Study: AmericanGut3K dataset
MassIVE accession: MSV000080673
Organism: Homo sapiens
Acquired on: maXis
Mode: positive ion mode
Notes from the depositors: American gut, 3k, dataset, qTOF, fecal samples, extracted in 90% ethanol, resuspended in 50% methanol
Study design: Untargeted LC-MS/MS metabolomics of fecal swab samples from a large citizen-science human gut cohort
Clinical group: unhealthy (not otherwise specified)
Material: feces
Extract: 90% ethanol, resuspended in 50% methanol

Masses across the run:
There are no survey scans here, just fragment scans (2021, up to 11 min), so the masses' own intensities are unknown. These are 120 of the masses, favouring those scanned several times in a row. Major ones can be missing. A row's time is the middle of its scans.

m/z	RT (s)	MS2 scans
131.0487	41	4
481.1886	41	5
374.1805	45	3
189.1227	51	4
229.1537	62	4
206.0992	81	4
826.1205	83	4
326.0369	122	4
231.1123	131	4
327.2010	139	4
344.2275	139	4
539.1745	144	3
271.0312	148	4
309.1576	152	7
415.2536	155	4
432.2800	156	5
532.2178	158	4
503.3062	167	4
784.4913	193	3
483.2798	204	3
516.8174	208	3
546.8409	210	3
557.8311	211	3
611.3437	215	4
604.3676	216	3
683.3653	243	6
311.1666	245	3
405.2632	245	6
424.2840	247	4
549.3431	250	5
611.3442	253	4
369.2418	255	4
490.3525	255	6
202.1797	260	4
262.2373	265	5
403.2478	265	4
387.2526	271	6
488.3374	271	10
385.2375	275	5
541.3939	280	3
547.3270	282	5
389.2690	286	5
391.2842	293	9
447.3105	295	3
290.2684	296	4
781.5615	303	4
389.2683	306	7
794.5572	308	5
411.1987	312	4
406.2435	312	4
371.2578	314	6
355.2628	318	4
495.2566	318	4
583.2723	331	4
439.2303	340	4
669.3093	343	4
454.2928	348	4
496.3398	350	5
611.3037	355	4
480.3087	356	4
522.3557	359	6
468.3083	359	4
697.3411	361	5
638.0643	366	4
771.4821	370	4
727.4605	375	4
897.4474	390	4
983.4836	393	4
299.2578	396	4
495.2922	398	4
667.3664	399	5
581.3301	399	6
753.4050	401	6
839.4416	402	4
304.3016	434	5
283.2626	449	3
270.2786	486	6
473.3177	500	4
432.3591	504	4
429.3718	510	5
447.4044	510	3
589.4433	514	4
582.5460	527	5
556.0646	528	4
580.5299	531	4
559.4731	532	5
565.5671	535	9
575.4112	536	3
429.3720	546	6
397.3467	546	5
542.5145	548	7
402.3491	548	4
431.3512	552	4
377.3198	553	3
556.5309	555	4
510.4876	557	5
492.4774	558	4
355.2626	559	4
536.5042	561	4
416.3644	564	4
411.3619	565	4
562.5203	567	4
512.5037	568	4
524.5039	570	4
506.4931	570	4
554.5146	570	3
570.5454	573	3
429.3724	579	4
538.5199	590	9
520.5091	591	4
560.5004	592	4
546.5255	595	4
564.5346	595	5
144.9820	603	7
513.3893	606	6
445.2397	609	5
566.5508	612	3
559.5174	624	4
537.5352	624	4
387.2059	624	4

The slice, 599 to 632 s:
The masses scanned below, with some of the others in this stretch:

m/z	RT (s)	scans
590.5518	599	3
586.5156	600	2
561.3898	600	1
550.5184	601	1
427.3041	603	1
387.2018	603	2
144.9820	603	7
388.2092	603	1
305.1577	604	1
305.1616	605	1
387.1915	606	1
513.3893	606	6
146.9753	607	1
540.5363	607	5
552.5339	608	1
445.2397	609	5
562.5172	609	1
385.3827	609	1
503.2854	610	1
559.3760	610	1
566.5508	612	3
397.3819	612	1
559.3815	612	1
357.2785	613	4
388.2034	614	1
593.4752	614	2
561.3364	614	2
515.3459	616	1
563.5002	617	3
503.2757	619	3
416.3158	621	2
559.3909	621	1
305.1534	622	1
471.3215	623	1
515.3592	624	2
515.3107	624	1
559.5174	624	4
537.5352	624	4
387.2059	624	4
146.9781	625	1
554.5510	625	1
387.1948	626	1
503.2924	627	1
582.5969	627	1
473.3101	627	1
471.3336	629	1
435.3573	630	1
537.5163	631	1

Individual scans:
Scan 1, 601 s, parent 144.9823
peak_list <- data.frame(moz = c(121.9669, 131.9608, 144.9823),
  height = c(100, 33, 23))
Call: Likely inorganic or metal-containing ion. Confidence 0.80.

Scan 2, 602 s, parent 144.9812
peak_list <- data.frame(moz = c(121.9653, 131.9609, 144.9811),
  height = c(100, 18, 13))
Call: Ion formula probably C2H7ClO3P+. A better scan would help confirm this. Some main peaks are unassigned, so the spectrum may be mixed.

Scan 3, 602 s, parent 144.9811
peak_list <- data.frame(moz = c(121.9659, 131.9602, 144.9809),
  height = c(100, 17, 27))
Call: Likely inorganic or metal-containing ion. Confidence 0.80.

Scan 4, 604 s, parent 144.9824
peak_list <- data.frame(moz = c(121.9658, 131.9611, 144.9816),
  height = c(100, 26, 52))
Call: Likely inorganic or metal-containing ion. Confidence 0.80.

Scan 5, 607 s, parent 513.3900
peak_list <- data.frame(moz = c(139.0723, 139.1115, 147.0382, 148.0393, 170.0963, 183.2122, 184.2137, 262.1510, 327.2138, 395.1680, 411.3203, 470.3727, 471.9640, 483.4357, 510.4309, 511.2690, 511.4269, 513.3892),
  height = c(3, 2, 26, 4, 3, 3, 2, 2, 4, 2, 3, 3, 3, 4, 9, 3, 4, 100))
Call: Fragments with one fitting formula: 170.0963 C12H12N+, 139.1115 C9H15O+.

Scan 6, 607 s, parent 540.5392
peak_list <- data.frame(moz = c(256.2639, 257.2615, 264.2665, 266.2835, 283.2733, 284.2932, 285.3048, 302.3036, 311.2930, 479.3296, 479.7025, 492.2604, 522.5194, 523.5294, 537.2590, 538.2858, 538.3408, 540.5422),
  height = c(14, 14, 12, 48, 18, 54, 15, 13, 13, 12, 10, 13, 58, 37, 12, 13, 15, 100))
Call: No annotation.

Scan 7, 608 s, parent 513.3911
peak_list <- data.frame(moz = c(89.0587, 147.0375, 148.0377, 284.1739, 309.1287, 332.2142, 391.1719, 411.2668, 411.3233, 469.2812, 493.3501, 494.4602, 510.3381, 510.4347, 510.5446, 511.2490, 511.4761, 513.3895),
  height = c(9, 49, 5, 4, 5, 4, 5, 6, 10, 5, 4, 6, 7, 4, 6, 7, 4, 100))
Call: Ion formula probably C33H53O4+. A better scan would help confirm this.

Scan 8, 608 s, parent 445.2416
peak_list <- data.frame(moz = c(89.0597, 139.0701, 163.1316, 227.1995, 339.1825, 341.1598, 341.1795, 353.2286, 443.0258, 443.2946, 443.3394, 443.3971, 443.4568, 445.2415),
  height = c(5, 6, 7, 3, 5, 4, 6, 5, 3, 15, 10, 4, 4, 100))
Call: Fragments with one fitting formula: 163.1316 C8H19O3+, 89.0597 C4H9O2+. Commonly read as 89.0597 (polyethylene glycol unit), though other structures fit.

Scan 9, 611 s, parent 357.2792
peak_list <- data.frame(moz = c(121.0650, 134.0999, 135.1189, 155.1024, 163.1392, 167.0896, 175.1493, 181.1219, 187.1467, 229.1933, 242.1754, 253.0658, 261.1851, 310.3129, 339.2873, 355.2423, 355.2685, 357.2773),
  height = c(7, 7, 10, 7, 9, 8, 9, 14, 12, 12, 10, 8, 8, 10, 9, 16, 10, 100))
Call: The ion is C24H37O2+. A better scan would help confirm this.

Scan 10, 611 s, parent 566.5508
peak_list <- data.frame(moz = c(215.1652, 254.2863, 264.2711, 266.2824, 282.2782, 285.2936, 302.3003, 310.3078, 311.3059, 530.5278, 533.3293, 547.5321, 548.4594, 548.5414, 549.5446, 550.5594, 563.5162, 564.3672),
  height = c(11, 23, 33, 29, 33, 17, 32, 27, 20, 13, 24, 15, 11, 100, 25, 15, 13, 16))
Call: Neutral losses: H2O to 548.5414, 2 H2O to 530.5278.

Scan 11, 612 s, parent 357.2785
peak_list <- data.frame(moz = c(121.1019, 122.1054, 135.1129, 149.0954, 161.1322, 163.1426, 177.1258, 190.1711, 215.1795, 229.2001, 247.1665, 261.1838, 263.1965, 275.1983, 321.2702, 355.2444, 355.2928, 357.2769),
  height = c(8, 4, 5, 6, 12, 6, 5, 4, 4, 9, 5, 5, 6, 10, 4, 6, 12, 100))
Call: Ion formula probably C24H37O2+.

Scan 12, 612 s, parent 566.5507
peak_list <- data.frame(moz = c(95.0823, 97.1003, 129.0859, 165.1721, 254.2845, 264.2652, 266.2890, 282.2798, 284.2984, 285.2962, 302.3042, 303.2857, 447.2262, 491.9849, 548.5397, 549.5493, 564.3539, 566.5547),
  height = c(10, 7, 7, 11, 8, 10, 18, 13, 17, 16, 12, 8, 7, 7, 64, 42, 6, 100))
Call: Neutral losses: H2O to 548.5397. Tentative formulas, best first: C36H72NO3+ 0.92. If right, neutral C36H71NO3, [M+H]+. Under C36H72NO3+: fragments: 548.5397 C36H70NO2+, 302.3042 C18H40NO2+, 282.2798 C18H36NO+, 254.2845 C17H36N+, 97.1003 C7H13+. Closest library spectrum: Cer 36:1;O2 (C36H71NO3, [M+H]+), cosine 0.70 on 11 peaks; too weak to name it.

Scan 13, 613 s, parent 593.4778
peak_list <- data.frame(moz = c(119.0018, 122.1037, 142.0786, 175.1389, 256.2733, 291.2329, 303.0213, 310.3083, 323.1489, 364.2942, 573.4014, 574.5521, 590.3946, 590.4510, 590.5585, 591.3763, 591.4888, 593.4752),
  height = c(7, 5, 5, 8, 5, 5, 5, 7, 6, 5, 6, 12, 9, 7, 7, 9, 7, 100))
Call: Ion formula probably C36H65O6+. A better scan would help confirm this.

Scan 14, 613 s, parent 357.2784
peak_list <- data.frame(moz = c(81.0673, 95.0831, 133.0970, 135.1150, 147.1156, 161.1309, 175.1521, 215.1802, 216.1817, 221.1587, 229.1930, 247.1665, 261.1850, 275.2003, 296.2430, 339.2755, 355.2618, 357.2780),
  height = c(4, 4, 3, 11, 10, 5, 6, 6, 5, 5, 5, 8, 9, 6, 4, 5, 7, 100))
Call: The ion is C24H37O2+.

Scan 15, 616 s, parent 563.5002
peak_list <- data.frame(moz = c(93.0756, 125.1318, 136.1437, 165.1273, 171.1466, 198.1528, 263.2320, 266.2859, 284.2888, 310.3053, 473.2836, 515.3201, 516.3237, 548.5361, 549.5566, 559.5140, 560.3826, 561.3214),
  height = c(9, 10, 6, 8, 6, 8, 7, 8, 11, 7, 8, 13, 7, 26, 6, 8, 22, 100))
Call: The ion is C36H67O4+. A better scan would help confirm this. Some main peaks are unassigned, so the spectrum may be mixed.

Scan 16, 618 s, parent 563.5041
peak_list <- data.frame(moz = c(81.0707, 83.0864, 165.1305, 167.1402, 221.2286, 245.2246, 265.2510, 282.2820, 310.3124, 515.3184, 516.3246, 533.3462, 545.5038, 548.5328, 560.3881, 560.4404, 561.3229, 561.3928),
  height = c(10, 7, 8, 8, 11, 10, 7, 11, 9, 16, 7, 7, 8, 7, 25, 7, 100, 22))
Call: Ion formula probably C36H67O4+. Some main peaks are unassigned, so the spectrum may be mixed.

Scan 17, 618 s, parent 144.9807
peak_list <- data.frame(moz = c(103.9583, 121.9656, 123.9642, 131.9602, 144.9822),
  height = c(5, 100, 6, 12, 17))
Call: Likely inorganic or metal-containing ion. Confidence 0.80.

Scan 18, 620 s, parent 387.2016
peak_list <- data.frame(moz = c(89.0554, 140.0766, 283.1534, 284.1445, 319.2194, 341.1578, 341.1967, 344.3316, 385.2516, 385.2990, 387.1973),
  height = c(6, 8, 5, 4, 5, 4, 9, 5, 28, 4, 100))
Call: Neutral losses: CH2O2 to 341.1967, C2H6O to 341.1578.

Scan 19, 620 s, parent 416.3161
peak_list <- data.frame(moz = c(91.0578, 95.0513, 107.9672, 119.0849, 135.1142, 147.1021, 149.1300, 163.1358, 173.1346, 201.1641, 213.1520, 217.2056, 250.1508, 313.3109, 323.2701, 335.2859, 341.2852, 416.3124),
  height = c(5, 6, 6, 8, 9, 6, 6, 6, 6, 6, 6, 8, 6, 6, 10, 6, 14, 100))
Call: Ion formula probably C26H42NO3+.

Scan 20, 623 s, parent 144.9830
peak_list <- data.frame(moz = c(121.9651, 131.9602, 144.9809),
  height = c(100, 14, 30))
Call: Likely inorganic or metal-containing ion. Confidence 0.80.

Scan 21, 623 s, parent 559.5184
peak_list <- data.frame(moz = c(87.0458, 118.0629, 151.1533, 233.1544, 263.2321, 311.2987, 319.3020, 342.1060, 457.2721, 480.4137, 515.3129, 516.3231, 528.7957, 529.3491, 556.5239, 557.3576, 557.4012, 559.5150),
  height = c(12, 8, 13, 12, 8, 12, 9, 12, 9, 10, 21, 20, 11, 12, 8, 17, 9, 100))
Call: Ion formula probably C34H68N2NaO2+. Another ion of the same compound would help confirm this.

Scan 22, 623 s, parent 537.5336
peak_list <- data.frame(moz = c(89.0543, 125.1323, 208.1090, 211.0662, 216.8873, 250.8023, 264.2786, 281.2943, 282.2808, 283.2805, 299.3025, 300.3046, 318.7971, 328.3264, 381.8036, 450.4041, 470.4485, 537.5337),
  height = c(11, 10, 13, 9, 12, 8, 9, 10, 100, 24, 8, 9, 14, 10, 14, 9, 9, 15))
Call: Ion formula probably C34H69N2O2+.

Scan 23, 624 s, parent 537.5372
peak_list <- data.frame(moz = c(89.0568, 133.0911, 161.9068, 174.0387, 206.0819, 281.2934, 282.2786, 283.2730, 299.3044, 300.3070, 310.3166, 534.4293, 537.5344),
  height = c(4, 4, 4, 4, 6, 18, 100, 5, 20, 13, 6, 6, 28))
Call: [M+H]+ of C34H68N2O2; a weak lead is N-[2-(hexadecanoylamino)ethyl]hexadecanamide, CCCCCCCCCCCCCCCC(=O)NCCNC(=O)CCCCCCCCCCCCCCC or something close to it. Confidence 0.67. Likely class: Fatty Acyls.
Assigned peaks:
- 537.5344 precursor
- 299.3044 C18H39N2O+
- 283.2730 C17H35N2O+
- 282.2786 C18H36NO+
- 281.2934 C18H37N2+

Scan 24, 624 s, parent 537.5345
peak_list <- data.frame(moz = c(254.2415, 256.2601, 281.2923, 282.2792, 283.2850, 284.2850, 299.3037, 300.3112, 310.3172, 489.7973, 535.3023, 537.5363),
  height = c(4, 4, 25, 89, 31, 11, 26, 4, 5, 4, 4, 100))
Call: [M+H]+ of C34H68N2O2; a weak lead is N-[2-(hexadecanoylamino)ethyl]hexadecanamide, CCCCCCCCCCCCCCCC(=O)NCCNC(=O)CCCCCCCCCCCCCCC or something close to it. A better scan would help confirm this. Confidence 0.70.
Assigned peaks:
- 537.5363 precursor
- 299.3037 C18H39N2O+
- 282.2792 C18H36NO+

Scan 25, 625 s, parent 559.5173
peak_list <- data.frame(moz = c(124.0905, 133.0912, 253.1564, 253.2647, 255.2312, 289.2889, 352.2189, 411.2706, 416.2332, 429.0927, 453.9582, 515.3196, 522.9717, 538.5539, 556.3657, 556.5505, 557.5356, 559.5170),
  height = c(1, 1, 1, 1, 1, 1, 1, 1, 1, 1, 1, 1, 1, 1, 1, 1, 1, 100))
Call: Elutes with scan 23, and the two masses fit one molecule, C34H68N2O2, as [M+H]+ there and [M+Na]+ here. The ion is then C34H68N2NaO2+.

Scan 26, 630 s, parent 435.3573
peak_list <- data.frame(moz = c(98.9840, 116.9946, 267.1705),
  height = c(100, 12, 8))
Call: Ion C24H52O4P+, likely [M+H]+ of C24H51O4P; structure open. Confidence 0.77. Likely class: Organic phosphoric acids and derivatives.
Assigned peaks:
- 267.1705 C12H28O4P+ loss of C12H24
- 98.9840 H4O4P+
Ranked candidates for C24H51O4P [M+H]+:
- 0.29 didodecyl hydrogen phosphate, CCCCCCCCCCCCOP(=O)(O)OCCCCCCCCCCCC
- 0.10 dodecyl dihexyl phosphate, CCCCCCCCCCCCOP(=O)(OCCCCCC)OCCCCCC
- 0.05 Tris(2-ethylhexyl)phosphate, CCCCC(CC)COP(=O)(OCC(CC)CCCC)OCC(CC)CCCC
- 0.04 bis(2-butyloctyl) hydrogen phosphate, CCCCCCC(CCCC)COP(=O)(O)OCC(CCCC)CCCCCC
- 0.03 trioctyl phosphate, CCCCCCCCOP(=O)(OCCCCCCCC)OCCCCCCCC
- 0.49 something else

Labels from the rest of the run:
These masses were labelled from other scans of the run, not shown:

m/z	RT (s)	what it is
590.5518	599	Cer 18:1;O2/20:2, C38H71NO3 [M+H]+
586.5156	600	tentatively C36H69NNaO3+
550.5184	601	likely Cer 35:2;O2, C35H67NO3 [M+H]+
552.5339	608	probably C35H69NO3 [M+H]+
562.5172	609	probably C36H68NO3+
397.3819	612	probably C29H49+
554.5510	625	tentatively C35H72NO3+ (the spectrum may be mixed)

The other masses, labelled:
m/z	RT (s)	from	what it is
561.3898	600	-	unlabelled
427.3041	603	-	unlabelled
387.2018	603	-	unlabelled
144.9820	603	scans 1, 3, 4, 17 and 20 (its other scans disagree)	probably an inorganic or metal-containing ion
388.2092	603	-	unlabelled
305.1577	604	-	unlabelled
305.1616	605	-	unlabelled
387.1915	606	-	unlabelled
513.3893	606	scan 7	tentatively C33H53O4+
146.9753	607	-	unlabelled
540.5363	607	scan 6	unlabelled
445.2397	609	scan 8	unlabelled
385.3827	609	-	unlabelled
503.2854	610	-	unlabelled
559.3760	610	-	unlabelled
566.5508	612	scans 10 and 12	unlabelled
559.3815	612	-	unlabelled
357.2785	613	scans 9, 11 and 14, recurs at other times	probably C24H37O2+ (perhaps background, or a peak's tail)
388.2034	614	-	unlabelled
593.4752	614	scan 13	tentatively C36H65O6+
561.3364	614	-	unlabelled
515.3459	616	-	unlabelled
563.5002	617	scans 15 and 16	probably C36H67O4+ (the spectrum may be mixed)
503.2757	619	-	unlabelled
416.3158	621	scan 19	tentatively C26H42NO3+
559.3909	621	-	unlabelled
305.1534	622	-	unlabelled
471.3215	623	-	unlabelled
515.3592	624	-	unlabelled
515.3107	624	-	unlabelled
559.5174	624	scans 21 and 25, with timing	probably [M+Na]+ of the molecule that gives 537.5352 (tentatively N-[2-(hexadecanoylamino)ethyl]hexadecanamide or an isomer), usually a lab contaminant
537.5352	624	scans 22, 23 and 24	tentatively N-[2-(hexadecanoylamino)ethyl]hexadecanamide or an isomer, C34H68N2O2 [M+H]+, usually a lab contaminant
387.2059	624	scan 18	unlabelled
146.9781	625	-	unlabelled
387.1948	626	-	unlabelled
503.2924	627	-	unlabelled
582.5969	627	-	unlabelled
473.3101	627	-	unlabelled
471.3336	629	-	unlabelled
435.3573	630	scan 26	probably C24H51O4P [M+H]+
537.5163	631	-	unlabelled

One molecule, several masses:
- At 624 s, 2 masses probably come from one molecule, tentatively N-[2-(hexadecanoylamino)ethyl]hexadecanamide or an isomer (C34H68N2O2), usually a lab contaminant: 537.5352 [M+H]+ and 559.5174 [M+Na]+.